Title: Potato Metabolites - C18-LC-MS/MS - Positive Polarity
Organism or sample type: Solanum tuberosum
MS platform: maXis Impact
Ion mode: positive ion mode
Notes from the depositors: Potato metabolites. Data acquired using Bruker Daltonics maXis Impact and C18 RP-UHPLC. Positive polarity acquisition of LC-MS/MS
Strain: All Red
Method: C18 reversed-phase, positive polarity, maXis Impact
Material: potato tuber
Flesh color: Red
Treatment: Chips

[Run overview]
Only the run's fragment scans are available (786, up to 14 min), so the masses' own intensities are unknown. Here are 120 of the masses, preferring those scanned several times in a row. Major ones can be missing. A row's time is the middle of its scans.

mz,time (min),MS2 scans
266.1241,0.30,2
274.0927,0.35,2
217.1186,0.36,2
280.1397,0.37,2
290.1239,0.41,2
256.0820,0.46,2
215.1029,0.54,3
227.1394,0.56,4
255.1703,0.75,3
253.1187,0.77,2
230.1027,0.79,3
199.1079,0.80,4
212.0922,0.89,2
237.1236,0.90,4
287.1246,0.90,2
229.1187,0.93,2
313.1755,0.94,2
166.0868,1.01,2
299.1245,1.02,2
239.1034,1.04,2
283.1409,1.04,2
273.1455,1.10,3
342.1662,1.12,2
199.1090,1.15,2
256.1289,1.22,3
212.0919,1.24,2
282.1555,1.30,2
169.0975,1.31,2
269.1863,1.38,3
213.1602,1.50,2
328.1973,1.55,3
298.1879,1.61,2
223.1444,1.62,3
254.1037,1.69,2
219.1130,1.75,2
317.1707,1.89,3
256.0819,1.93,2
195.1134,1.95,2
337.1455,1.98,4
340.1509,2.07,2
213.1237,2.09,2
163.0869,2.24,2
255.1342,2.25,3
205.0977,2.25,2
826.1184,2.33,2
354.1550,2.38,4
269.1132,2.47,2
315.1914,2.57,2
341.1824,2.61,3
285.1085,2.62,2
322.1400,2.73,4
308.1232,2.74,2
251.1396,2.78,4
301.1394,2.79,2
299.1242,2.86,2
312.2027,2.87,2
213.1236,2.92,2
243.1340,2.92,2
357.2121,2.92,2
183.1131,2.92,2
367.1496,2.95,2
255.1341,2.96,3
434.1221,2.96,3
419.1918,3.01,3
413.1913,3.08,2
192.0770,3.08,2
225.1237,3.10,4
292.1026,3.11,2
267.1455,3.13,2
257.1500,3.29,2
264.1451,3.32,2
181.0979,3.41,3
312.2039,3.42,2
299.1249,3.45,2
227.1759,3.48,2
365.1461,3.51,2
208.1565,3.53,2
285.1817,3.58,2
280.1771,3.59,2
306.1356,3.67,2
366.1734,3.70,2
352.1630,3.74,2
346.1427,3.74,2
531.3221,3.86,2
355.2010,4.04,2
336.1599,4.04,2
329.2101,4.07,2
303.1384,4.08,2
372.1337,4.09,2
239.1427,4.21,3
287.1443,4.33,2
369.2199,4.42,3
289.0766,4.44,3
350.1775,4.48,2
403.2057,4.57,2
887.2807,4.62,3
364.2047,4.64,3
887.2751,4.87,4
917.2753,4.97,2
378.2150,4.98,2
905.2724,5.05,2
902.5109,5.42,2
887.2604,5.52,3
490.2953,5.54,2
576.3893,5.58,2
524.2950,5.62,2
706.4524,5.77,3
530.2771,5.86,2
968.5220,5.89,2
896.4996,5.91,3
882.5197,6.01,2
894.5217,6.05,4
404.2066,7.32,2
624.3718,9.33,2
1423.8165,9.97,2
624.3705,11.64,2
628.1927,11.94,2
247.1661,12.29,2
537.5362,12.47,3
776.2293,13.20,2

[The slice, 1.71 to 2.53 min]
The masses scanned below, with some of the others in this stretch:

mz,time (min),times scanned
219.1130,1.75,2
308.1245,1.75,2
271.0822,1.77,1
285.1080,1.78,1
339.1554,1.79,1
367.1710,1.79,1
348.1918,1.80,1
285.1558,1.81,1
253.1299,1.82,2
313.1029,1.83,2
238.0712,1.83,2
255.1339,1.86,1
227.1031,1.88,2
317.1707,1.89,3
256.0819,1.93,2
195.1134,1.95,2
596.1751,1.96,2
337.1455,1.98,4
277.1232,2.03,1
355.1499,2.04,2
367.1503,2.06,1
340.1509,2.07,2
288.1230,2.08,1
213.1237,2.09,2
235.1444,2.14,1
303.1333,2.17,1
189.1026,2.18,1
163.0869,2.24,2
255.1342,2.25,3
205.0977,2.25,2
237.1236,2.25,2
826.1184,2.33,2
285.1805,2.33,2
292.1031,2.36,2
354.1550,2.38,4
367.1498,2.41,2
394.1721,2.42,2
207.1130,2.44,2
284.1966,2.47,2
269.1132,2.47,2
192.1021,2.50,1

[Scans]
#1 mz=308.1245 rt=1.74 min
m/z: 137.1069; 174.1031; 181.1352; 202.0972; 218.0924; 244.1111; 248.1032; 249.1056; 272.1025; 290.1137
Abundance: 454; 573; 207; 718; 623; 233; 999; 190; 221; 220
Ion C14H18N3O5+, likely [M+H]+ of C14H17N3O5; structure open.
Peaks: m/z 137.1069 C8H13N2+; m/z 174.1031 C10H12N3+; m/z 202.0972 C11H12N3O+; m/z 218.0924 C11H12N3O2+ (C3H6O3 lost); m/z 248.1032 C12H14N3O3+ (C2H4O2 lost); m/z 272.1025 C14H14N3O3+ (2 H2O lost); m/z 290.1137 C14H16N3O4+ (H2O lost)

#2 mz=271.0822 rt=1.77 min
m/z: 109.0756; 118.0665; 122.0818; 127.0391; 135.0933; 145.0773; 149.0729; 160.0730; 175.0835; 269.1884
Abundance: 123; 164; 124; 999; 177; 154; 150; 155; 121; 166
Low-mass fragments fit 122.0818 C4H12NO3+, 109.0756 C6H9N2+.

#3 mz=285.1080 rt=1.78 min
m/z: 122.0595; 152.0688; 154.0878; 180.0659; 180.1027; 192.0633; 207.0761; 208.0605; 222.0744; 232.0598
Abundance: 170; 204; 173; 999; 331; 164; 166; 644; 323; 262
Ion formula C12H17N2O6+; adduct and structure open.
Peaks: m/z 122.0595 C7H8NO+; m/z 180.0659 C9H10NO3+; m/z 180.1027 C10H14NO2+; m/z 207.0761 C10H11N2O3+ (C2H6O3 lost); m/z 208.0605 C10H10NO4+ (C2H7NO2 lost); m/z 222.0744 C11H12NO4+ (CH5NO2 lost); m/z 232.0598 C12H10NO4+ (2 H2O + NH3 lost)

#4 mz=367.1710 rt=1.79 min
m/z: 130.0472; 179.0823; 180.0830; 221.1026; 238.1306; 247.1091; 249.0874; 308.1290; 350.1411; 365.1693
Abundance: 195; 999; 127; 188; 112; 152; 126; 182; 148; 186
Ranked ion formulas (unconfirmed): C18H27N2O4S+, score 0.09.

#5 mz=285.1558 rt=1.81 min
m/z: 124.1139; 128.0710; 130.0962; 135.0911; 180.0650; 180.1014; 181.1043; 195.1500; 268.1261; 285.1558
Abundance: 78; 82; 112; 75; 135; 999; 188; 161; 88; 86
Ion C12H21N4O4+; neutral C12H20N4O4, RDBE 5; structure open.
Peaks: m/z 128.0710 C6H10NO2+; m/z 130.0962 C5H12N3O+; m/z 135.0911 C8H11N2+; m/z 180.0650 C9H10NO3+; m/z 180.1014 C10H14NO2+; m/z 195.1500 C11H19N2O+ (CH2N2O3 lost); m/z 285.1558 precursor

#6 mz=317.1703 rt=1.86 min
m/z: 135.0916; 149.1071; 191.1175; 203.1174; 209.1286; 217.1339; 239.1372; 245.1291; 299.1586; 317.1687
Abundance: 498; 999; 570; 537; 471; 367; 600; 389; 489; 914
Ion C14H25N2O6+, likely [M+H]+ of C14H24N2O6; structure open. Class: Diazines.
Ranked candidates for C14H24N2O6 [M+H]+: CC(c1cnc(C(C)C(O)C(O)CO)cn1)C(O)C(O)CO 0.18; other 0.82
Peaks: m/z 135.0916 C8H11N2+; m/z 149.1071 C9H13N2+; m/z 191.1175 C11H15N2O+; m/z 203.1174 C12H15N2O+; m/z 209.1286 C11H17N2O2+; m/z 217.1339 C13H17N2O+; m/z 239.1372 C12H19N2O3+ (C2H6O3 lost); m/z 245.1291 C14H17N2O2+; m/z 299.1586 C14H23N2O5+ (H2O lost); m/z 317.1687 precursor

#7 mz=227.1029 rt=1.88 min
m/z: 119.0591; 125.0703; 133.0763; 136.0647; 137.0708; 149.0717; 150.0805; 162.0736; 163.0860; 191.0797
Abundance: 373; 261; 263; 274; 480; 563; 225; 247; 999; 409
Ion C10H15N2O4+, likely [M+H]+ of C10H14N2O4; structure open.
Peaks: m/z 119.0591 C7H7N2+; m/z 125.0703 C6H9N2O+; m/z 133.0763 C8H9N2+ (C2H6O4 lost); m/z 137.0708 C7H9N2O+ (C3H6O3 lost); m/z 149.0717 C8H9N2O+ (C2H6O3 lost); m/z 163.0860 C9H11N2O+ (CH2O2 + H2O lost)

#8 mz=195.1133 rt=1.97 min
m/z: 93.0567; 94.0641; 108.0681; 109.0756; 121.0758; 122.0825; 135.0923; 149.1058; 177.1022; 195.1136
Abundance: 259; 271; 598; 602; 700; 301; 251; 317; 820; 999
Ion C10H15N2O2+, likely [M+H]+ of C10H14N2O2; structure open. Class: Carboxylic acids and derivatives.
Peaks: m/z 93.0567 C6H7N+•; m/z 94.0641 C6H8N+; m/z 108.0681 C6H8N2+•; m/z 109.0756 C6H9N2+ (C4H6O2 lost); m/z 121.0758 C7H9N2+ (C3H6O2 lost); m/z 122.0825 C7H10N2+•; m/z 135.0923 C8H11N2+ (C2H4O2 lost); m/z 177.1022 C10H13N2O+ (H2O lost); m/z 195.1136 precursor

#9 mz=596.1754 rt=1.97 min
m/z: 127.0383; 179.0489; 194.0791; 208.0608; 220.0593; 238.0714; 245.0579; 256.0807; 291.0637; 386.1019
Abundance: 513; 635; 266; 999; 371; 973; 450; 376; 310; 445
Not annotated.

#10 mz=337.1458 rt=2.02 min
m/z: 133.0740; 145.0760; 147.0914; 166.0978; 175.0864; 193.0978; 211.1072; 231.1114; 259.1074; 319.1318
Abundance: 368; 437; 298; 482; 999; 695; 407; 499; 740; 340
Low-mass fragments fit 147.0914 C9H11N2+.

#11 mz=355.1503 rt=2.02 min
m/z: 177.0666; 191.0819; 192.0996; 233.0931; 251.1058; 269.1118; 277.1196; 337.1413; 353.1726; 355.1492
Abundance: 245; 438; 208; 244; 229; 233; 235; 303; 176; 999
Ranked ion formulas (unconfirmed): C16H23N2O7+, score 0.75. Top candidate: [M+H]+ of C16H22N2O7. If C16H23N2O7+: assigned ions: 337.1413 C16H21N2O6+, 277.1196 C14H17N2O4+, 269.1118 C12H17N2O5+, 233.0931 C12H13N2O3+, 191.0819 C10H11N2O2+, 177.0666 C9H9N2O2+. Losses from the precursor: H2O to 337.1413.

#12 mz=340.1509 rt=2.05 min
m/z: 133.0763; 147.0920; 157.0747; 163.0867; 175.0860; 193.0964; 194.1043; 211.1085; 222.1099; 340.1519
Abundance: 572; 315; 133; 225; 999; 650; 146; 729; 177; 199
Ion formula probably C15H22N3O6+. A better scan would help confirm this.
Peaks: m/z 133.0763 C8H9N2+; m/z 147.0920 C9H11N2+; m/z 157.0747 C10H9N2+; m/z 163.0867 C9H11N2O+; m/z 175.0860 C10H11N2O+; m/z 193.0964 C10H13N2O2+; m/z 194.1043 C10H14N2O2+•; m/z 211.1085 C10H15N2O3+; m/z 340.1519 precursor

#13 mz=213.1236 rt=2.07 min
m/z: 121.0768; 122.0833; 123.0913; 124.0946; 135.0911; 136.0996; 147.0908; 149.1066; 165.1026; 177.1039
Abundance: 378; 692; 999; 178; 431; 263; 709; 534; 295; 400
Ion C10H17N2O3+, likely [M+H]+ of C10H16N2O3; structure open.
Ranked candidates for C10H16N2O3 [M+H]+: 4-(5,6-dimethylpyrazin-2-yl)butane-1,2,3-triol, Cc1ncc(CC(O)C(O)CO)nc1C 0.13; Cc1cnc(C)c(CC(O)C(O)CO)n1 (in silico) 0.06; Cc1cnc(CC(O)C(O)CO)c(C)n1 (in silico) 0.03; other 0.78
Peaks: m/z 121.0768 C7H9N2+ (C3H8O3 lost); m/z 122.0833 C7H10N2+•; m/z 123.0913 C7H11N2+ (C3H6O3 lost); m/z 135.0911 C8H11N2+ (C2H6O3 lost); m/z 136.0996 C8H12N2+•; m/z 147.0908 C9H11N2+; m/z 149.1066 C9H13N2+ (CH2O2 + H2O lost); m/z 165.1026 C9H13N2O+ (CH4O2 lost)

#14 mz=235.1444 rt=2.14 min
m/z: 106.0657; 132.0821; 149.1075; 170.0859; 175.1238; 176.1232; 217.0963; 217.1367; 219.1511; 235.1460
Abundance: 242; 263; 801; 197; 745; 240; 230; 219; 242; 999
Losses from the precursor: C2H4O2 to 175.1238. Low-mass fragments fit 106.0657 C7H8N+.

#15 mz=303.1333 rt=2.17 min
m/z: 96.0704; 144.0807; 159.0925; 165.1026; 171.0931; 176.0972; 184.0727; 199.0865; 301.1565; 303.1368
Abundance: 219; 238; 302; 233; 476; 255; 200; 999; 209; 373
Low-mass fragments fit 144.0807 C10H10N+.

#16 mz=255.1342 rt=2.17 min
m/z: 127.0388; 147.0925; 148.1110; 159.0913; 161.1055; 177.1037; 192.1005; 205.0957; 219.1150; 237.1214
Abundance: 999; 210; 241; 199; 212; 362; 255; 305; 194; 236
Ion C12H19N2O4+, likely [M+H]+ of C12H18N2O4; structure open.
Peaks: m/z 127.0388 C6H7O3+; m/z 147.0925 C9H11N2+; m/z 148.1110 C10H14N+; m/z 159.0913 C10H11N2+; m/z 192.1005 C11H14NO2+ (CH5NO2 lost); m/z 205.0957 C11H13N2O2+; m/z 237.1214 C12H17N2O3+ (H2O lost)

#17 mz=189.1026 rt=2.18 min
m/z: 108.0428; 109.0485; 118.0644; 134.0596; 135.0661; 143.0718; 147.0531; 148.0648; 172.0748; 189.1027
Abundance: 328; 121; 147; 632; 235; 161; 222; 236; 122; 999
Ion C11H13N2O+, likely [M+H]+ of C11H12N2O; structure open.

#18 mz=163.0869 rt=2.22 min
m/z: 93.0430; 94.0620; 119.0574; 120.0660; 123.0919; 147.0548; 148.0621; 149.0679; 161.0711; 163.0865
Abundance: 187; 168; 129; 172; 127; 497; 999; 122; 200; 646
Ion C9H11N2O+, likely [M+H]+ of C9H10N2O; structure open.
Peaks: m/z 147.0548 C8H7N2O+ (CH4 lost); m/z 148.0621 C8H8N2O+•; m/z 163.0865 precursor

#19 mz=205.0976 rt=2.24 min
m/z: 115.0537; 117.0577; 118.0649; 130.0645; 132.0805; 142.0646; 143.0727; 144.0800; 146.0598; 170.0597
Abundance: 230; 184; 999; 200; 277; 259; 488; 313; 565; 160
Neutral formula C11H12N2O2 ([M+H]+); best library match Tryptophan, SMILES NC(Cc1c[nH]c2ccccc12)C(=O)O.
Peaks: m/z 115.0537 C9H7+ (C2H6N2O2 lost); m/z 117.0577 C8H7N+•; m/z 118.0649 C8H8N+ from *c1c[nH]c2ccccc12; m/z 130.0645 C9H8N+ indolylmethyl (quinolinium); m/z 132.0805 C9H10N+ from *Cc1c[nH]c2ccccc12; m/z 142.0646 C10H8N+ (CH5NO2 lost); m/z 143.0727 C10H9N+•; m/z 144.0800 C10H10N+ (CH3NO2 lost); m/z 146.0598 C9H8NO+ (C2H5NO lost); m/z 170.0597 C11H8NO+ (H2O + NH3 lost)

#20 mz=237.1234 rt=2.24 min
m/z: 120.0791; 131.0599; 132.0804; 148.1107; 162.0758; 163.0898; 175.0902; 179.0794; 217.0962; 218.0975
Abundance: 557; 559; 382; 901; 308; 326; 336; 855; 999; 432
Elutes with scan 16, and the two masses fit one molecule, C12H18N2O4, as [M+H]+ there and [M+H-H2O]+ here. So this ion is probably C12H17N2O3+.

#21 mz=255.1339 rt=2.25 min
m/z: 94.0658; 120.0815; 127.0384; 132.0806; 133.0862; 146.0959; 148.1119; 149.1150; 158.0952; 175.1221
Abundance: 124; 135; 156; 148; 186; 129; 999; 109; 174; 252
Ion C12H19N2O4+, likely [M+H]+ of C12H18N2O4; structure open.
Peaks: m/z 94.0658 C6H8N+; m/z 120.0815 C8H10N+; m/z 127.0384 C6H7O3+; m/z 132.0806 C9H10N+; m/z 133.0862 C6H13O3+; m/z 146.0959 C10H12N+; m/z 148.1119 C10H14N+; m/z 158.0952 C11H12N+; m/z 175.1221 C11H15N2+ (CH4O4 lost)

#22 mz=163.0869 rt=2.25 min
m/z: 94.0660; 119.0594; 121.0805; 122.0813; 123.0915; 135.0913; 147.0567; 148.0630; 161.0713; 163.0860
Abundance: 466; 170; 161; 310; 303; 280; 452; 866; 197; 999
Ion formula C9H11N2O+; adduct and structure open. A better scan would help confirm this.

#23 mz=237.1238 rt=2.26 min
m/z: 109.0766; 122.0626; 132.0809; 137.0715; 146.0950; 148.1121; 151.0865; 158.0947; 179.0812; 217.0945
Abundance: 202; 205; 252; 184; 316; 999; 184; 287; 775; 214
Appears at about the same time as scan 16, and the two masses fit one molecule, C12H18N2O4, as [M+H]+ there and [M+H-H2O]+ here. The ion is then C12H17N2O3+.
Peaks: m/z 109.0766 C6H9N2+; m/z 132.0809 C9H10N+; m/z 137.0715 C7H9N2O+; m/z 148.1121 C10H14N+ (C2H3NO3 lost); m/z 151.0865 C8H11N2O+ (C4H6O2 lost); m/z 179.0812 C9H11N2O2+ (C3H6O lost)

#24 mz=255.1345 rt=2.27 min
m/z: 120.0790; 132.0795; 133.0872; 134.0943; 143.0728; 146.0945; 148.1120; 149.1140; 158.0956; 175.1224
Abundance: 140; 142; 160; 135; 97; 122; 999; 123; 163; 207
Ion C12H19N2O4+, likely [M+H]+ of C12H18N2O4; structure open.
Peaks: m/z 132.0795 C9H10N+; m/z 148.1120 C10H14N+; m/z 158.0956 C11H12N+; m/z 175.1224 C11H15N2+ (CH4O4 lost)

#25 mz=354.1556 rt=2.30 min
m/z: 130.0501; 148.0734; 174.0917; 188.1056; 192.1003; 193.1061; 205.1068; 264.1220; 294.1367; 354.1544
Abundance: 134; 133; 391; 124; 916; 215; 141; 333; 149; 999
Ion formula C17H24NO7+; adduct and structure open. A better scan would help confirm this.
Peaks: m/z 130.0501 C5H8NO3+; m/z 174.0917 C11H12NO+; m/z 188.1056 C12H14NO+; m/z 205.1068 C9H17O5+; m/z 264.1220 C14H18NO4+ (C3H6O3 lost); m/z 354.1544 precursor

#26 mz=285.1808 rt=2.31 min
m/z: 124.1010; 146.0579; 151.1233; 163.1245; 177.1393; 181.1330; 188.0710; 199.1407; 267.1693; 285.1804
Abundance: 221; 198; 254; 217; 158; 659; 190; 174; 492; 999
Ranked ion formulas (unconfirmed): C14H25N2O4+, score 0.77. Top candidate: [M+H]+ of C14H24N2O4. If C14H25N2O4+: assigned product ions: 267.1693 C14H23N2O3+, 181.1330 C10H17N2O+, 177.1393 C11H17N2+, 151.1233 C9H15N2+. Losses from the precursor: H2O to 267.1693.

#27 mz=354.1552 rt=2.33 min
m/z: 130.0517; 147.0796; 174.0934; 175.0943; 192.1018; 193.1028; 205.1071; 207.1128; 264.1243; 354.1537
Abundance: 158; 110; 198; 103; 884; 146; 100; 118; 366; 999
Ion formula C17H24NO7+; adduct and structure open. A better scan would help confirm this.
Peaks: m/z 147.0796 C10H11O+; m/z 192.1018 C11H14NO2+; m/z 205.1071 C9H17O5+; m/z 264.1243 C14H18NO4+ (C3H6O3 lost); m/z 354.1537 precursor

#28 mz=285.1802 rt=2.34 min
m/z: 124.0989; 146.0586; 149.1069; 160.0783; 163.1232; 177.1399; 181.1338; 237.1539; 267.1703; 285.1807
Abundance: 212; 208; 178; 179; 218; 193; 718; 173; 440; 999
Ranked ion formulas (unconfirmed): C14H25N2O4+, score 0.82. Top candidate: [M+H]+ of C14H24N2O4. If C14H25N2O4+: peaks explained: 267.1703 C14H23N2O3+, 181.1338 C10H17N2O+, 163.1232 C10H15N2+, 149.1069 C9H13N2+. Losses from the precursor: H2O to 267.1703.

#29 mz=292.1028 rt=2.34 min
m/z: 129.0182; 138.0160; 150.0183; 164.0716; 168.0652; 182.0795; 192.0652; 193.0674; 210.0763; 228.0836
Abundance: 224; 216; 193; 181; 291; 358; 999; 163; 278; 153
Ion formula probably C11H18NO8+.
Ranked candidates for C11H17NO8 [M+H]+: neodysiherbaine A, NC(CC1(C(=O)O)CC2OCC(O)C(O)C2O1)C(=O)O 0.14; 4-(aminomethyl)-3,3-bis(carboxymethyl)hexanedioic acid, NCC(CC(=O)O)C(CC(=O)O)(CC(=O)O)CC(=O)O 0.07; O=C(CN1C(=O)CCC1C(=O)O)C(O)C(O)C(O)CO 0.05; other 0.74
Peaks: m/z 129.0182 C5H5O4+; m/z 150.0183 C7H4NO3+; m/z 164.0716 C9H10NO2+; m/z 168.0652 C8H10NO3+; m/z 192.0652 C10H10NO3+; m/z 210.0763 C10H12NO4+

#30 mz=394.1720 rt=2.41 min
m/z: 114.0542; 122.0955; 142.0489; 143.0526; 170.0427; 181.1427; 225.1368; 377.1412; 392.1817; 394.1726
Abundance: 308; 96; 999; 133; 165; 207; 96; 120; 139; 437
Ion formula probably C17H24N5O6+.
Peaks: m/z 114.0542 C5H8NO2+; m/z 122.0955 C8H12N+; m/z 142.0489 C6H8NO3+; m/z 170.0427 C5H6N4O3+•; m/z 225.1368 C15H17N2+; m/z 394.1726 precursor

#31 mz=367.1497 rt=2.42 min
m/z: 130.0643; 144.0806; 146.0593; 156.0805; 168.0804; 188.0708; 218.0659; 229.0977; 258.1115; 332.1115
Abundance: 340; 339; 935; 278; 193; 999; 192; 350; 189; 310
1-beta-D-Glucopyranosyl-L-tryptophan, C17H22N2O7, [M+H]+, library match (level 2). SMILES NC(Cc1cn(C2OC(CO)C(O)C(O)C2O)c2ccccc12)C(=O)O.
Peaks: m/z 130.0643 C9H8N+ indolylmethyl (quinolinium); m/z 144.0806 C10H10N+; m/z 146.0593 C9H8NO+; m/z 156.0805 C11H10N+; m/z 168.0804 C12H10N+; m/z 188.0708 C11H10NO2+; m/z 218.0659 C8H12NO6+; m/z 229.0977 C13H13N2O2+; m/z 258.1115 C15H16NO3+; m/z 332.1115 C17H18NO6+ (H2O + NH3 lost)

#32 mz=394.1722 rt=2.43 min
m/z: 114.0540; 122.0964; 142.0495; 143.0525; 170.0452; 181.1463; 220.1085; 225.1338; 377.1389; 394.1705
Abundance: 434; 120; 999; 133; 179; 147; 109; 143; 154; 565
Ion formula probably C17H24N5O6+.
Peaks: m/z 114.0540 C5H8NO2+; m/z 122.0964 C8H12N+; m/z 142.0495 C6H8NO3+; m/z 220.1085 C11H14N3O2+; m/z 394.1705 precursor

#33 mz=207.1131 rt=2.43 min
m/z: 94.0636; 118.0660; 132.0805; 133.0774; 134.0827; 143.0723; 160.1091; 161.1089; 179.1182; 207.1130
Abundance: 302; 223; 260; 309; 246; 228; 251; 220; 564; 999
Ion C11H15N2O2+, likely [M+H]+ of C11H14N2O2; structure open.

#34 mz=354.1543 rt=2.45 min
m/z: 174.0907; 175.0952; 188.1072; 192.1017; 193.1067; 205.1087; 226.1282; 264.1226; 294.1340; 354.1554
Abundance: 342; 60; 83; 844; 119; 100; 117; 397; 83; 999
Ion formula C17H24NO7+; adduct and structure open.
Peaks: m/z 174.0907 C11H12NO+; m/z 188.1072 C12H14NO+; m/z 192.1017 C11H14NO2+; m/z 205.1087 C12H15NO2+•; m/z 264.1226 C14H18NO4+ (C3H6O3 lost); m/z 294.1340 C15H20NO5+ (C2H4O2 lost); m/z 354.1554 precursor

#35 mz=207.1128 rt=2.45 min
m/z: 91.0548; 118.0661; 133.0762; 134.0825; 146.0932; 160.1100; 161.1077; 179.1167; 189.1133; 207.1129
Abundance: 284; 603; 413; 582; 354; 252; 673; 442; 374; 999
Ion C11H15N2O2+, likely [M+H]+ of C11H14N2O2; structure open.
Peaks: m/z 91.0548 C7H7+; m/z 118.0661 C8H8N+ (C3H7NO2 lost); m/z 133.0762 C8H9N2+ (C3H6O2 lost); m/z 134.0825 C8H10N2+•; m/z 161.1077 C10H13N2+ (CH2O2 lost); m/z 179.1167 C10H15N2O+ (CO lost)

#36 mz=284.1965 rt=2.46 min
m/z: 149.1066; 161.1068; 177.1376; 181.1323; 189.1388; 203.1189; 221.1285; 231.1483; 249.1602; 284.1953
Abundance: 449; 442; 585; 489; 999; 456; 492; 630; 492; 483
Ion C14H26N3O3+, likely [M+H]+ of C14H25N3O3; structure open. Class: Diazines.
Peaks: m/z 149.1066 C9H13N2+; m/z 177.1376 C11H17N2+; m/z 181.1323 C10H17N2O+; m/z 189.1388 C12H17N2+; m/z 203.1189 C12H15N2O+; m/z 221.1285 C12H17N2O2+; m/z 231.1483 C14H19N2O+ (2 H2O + NH3 lost); m/z 249.1602 C14H21N2O2+ (H2O + NH3 lost); m/z 284.1953 precursor

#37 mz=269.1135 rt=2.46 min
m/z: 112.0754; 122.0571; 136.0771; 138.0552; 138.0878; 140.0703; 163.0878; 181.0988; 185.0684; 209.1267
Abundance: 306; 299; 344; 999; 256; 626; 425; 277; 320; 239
Ion formula probably C12H17N2O5+. A better scan would help confirm this.
Peaks: m/z 112.0754 C6H10NO+; m/z 138.0552 C7H8NO2+; m/z 140.0703 C7H10NO2+; m/z 185.0684 C8H11NO4+•

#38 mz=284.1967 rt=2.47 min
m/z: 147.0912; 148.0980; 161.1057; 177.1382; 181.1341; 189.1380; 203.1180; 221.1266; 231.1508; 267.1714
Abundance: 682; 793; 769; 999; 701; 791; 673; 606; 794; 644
Ion C14H26N3O3+, likely [M+H]+ of C14H25N3O3; structure open. Class: Diazines.
Peaks: m/z 147.0912 C9H11N2+; m/z 177.1382 C11H17N2+; m/z 181.1341 C10H17N2O+; m/z 189.1380 C12H17N2+; m/z 203.1180 C12H15N2O+; m/z 221.1266 C12H17N2O2+; m/z 231.1508 C14H19N2O+ (2 H2O + NH3 lost); m/z 267.1714 C14H23N2O3+ (NH3 lost)

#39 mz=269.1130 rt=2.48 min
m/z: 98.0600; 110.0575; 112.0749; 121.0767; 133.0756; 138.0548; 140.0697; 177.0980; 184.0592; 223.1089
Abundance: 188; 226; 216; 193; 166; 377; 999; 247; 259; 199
Ion C12H17N2O5+, likely [M+H]+ of C12H16N2O5; structure open. A better scan would help confirm this.
Peaks: m/z 98.0600 C5H8NO+; m/z 112.0749 C6H10NO+; m/z 121.0767 C7H9N2+; m/z 133.0756 C8H9N2+; m/z 138.0548 C7H8NO2+; m/z 140.0697 C7H10NO2+; m/z 184.0592 C8H10NO4+ (C4H7NO lost); m/z 223.1089 C11H15N2O3+ (CH2O2 lost)

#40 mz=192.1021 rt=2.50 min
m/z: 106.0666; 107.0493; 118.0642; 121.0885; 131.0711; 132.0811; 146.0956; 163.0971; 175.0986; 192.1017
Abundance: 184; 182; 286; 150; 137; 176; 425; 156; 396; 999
Ion formula C11H14NO2+; adduct and structure open.

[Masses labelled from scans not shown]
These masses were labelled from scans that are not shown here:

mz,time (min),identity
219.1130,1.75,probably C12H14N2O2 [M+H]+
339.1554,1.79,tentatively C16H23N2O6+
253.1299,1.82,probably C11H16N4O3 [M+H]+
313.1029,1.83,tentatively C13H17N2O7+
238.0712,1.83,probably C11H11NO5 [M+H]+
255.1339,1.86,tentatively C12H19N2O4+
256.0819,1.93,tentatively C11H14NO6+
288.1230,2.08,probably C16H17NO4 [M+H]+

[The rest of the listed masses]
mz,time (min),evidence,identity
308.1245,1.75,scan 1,probably C14H17N3O5 [M+H]+
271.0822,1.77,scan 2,not assigned
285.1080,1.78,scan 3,C12H17N2O6+
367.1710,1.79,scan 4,not assigned
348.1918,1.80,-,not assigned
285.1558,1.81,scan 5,C12H21N4O4+
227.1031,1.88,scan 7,probably C10H14N2O4 [M+H]+
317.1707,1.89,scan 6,probably C14H24N2O6 [M+H]+
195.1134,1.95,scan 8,probably C10H14N2O2 [M+H]+
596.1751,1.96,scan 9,not assigned
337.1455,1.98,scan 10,not assigned
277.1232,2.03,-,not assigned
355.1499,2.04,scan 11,not assigned
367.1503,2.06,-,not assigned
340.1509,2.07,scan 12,tentatively C15H22N3O6+
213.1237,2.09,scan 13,probably C10H16N2O3 [M+H]+
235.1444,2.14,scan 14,not assigned
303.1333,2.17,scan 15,not assigned
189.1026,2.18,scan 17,probably C11H12N2O [M+H]+
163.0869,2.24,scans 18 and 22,probably C9H10N2O [M+H]+
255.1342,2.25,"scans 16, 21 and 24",probably C12H18N2O4 [M+H]+
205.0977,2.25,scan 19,"putatively Tryptophan, C11H12N2O2 [M+H]+"
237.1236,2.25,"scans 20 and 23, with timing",probably [M+H-H2O]+ of the molecule that gives 255.1342 (C12H18N2O4)
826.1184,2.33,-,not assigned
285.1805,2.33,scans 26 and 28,not assigned
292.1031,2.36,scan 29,tentatively C11H18NO8+
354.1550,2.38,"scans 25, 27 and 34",probably C17H24NO7+
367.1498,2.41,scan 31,"putatively 1-beta-D-Glucopyranosyl-L-tryptophan, C17H22N2O7 [M+H]+"
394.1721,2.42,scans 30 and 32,tentatively C17H24N5O6+
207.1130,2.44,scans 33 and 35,probably C11H14N2O2 [M+H]+
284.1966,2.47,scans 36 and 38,probably C14H25N3O3 [M+H]+
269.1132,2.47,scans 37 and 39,probably C12H16N2O5 [M+H]+
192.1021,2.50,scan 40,probably C11H14NO2+

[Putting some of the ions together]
- At 2.25 min, 2 masses probably come from one molecule, C12H18N2O4: 255.1342 [M+H]+ and 237.1236 [M+H-H2O]+.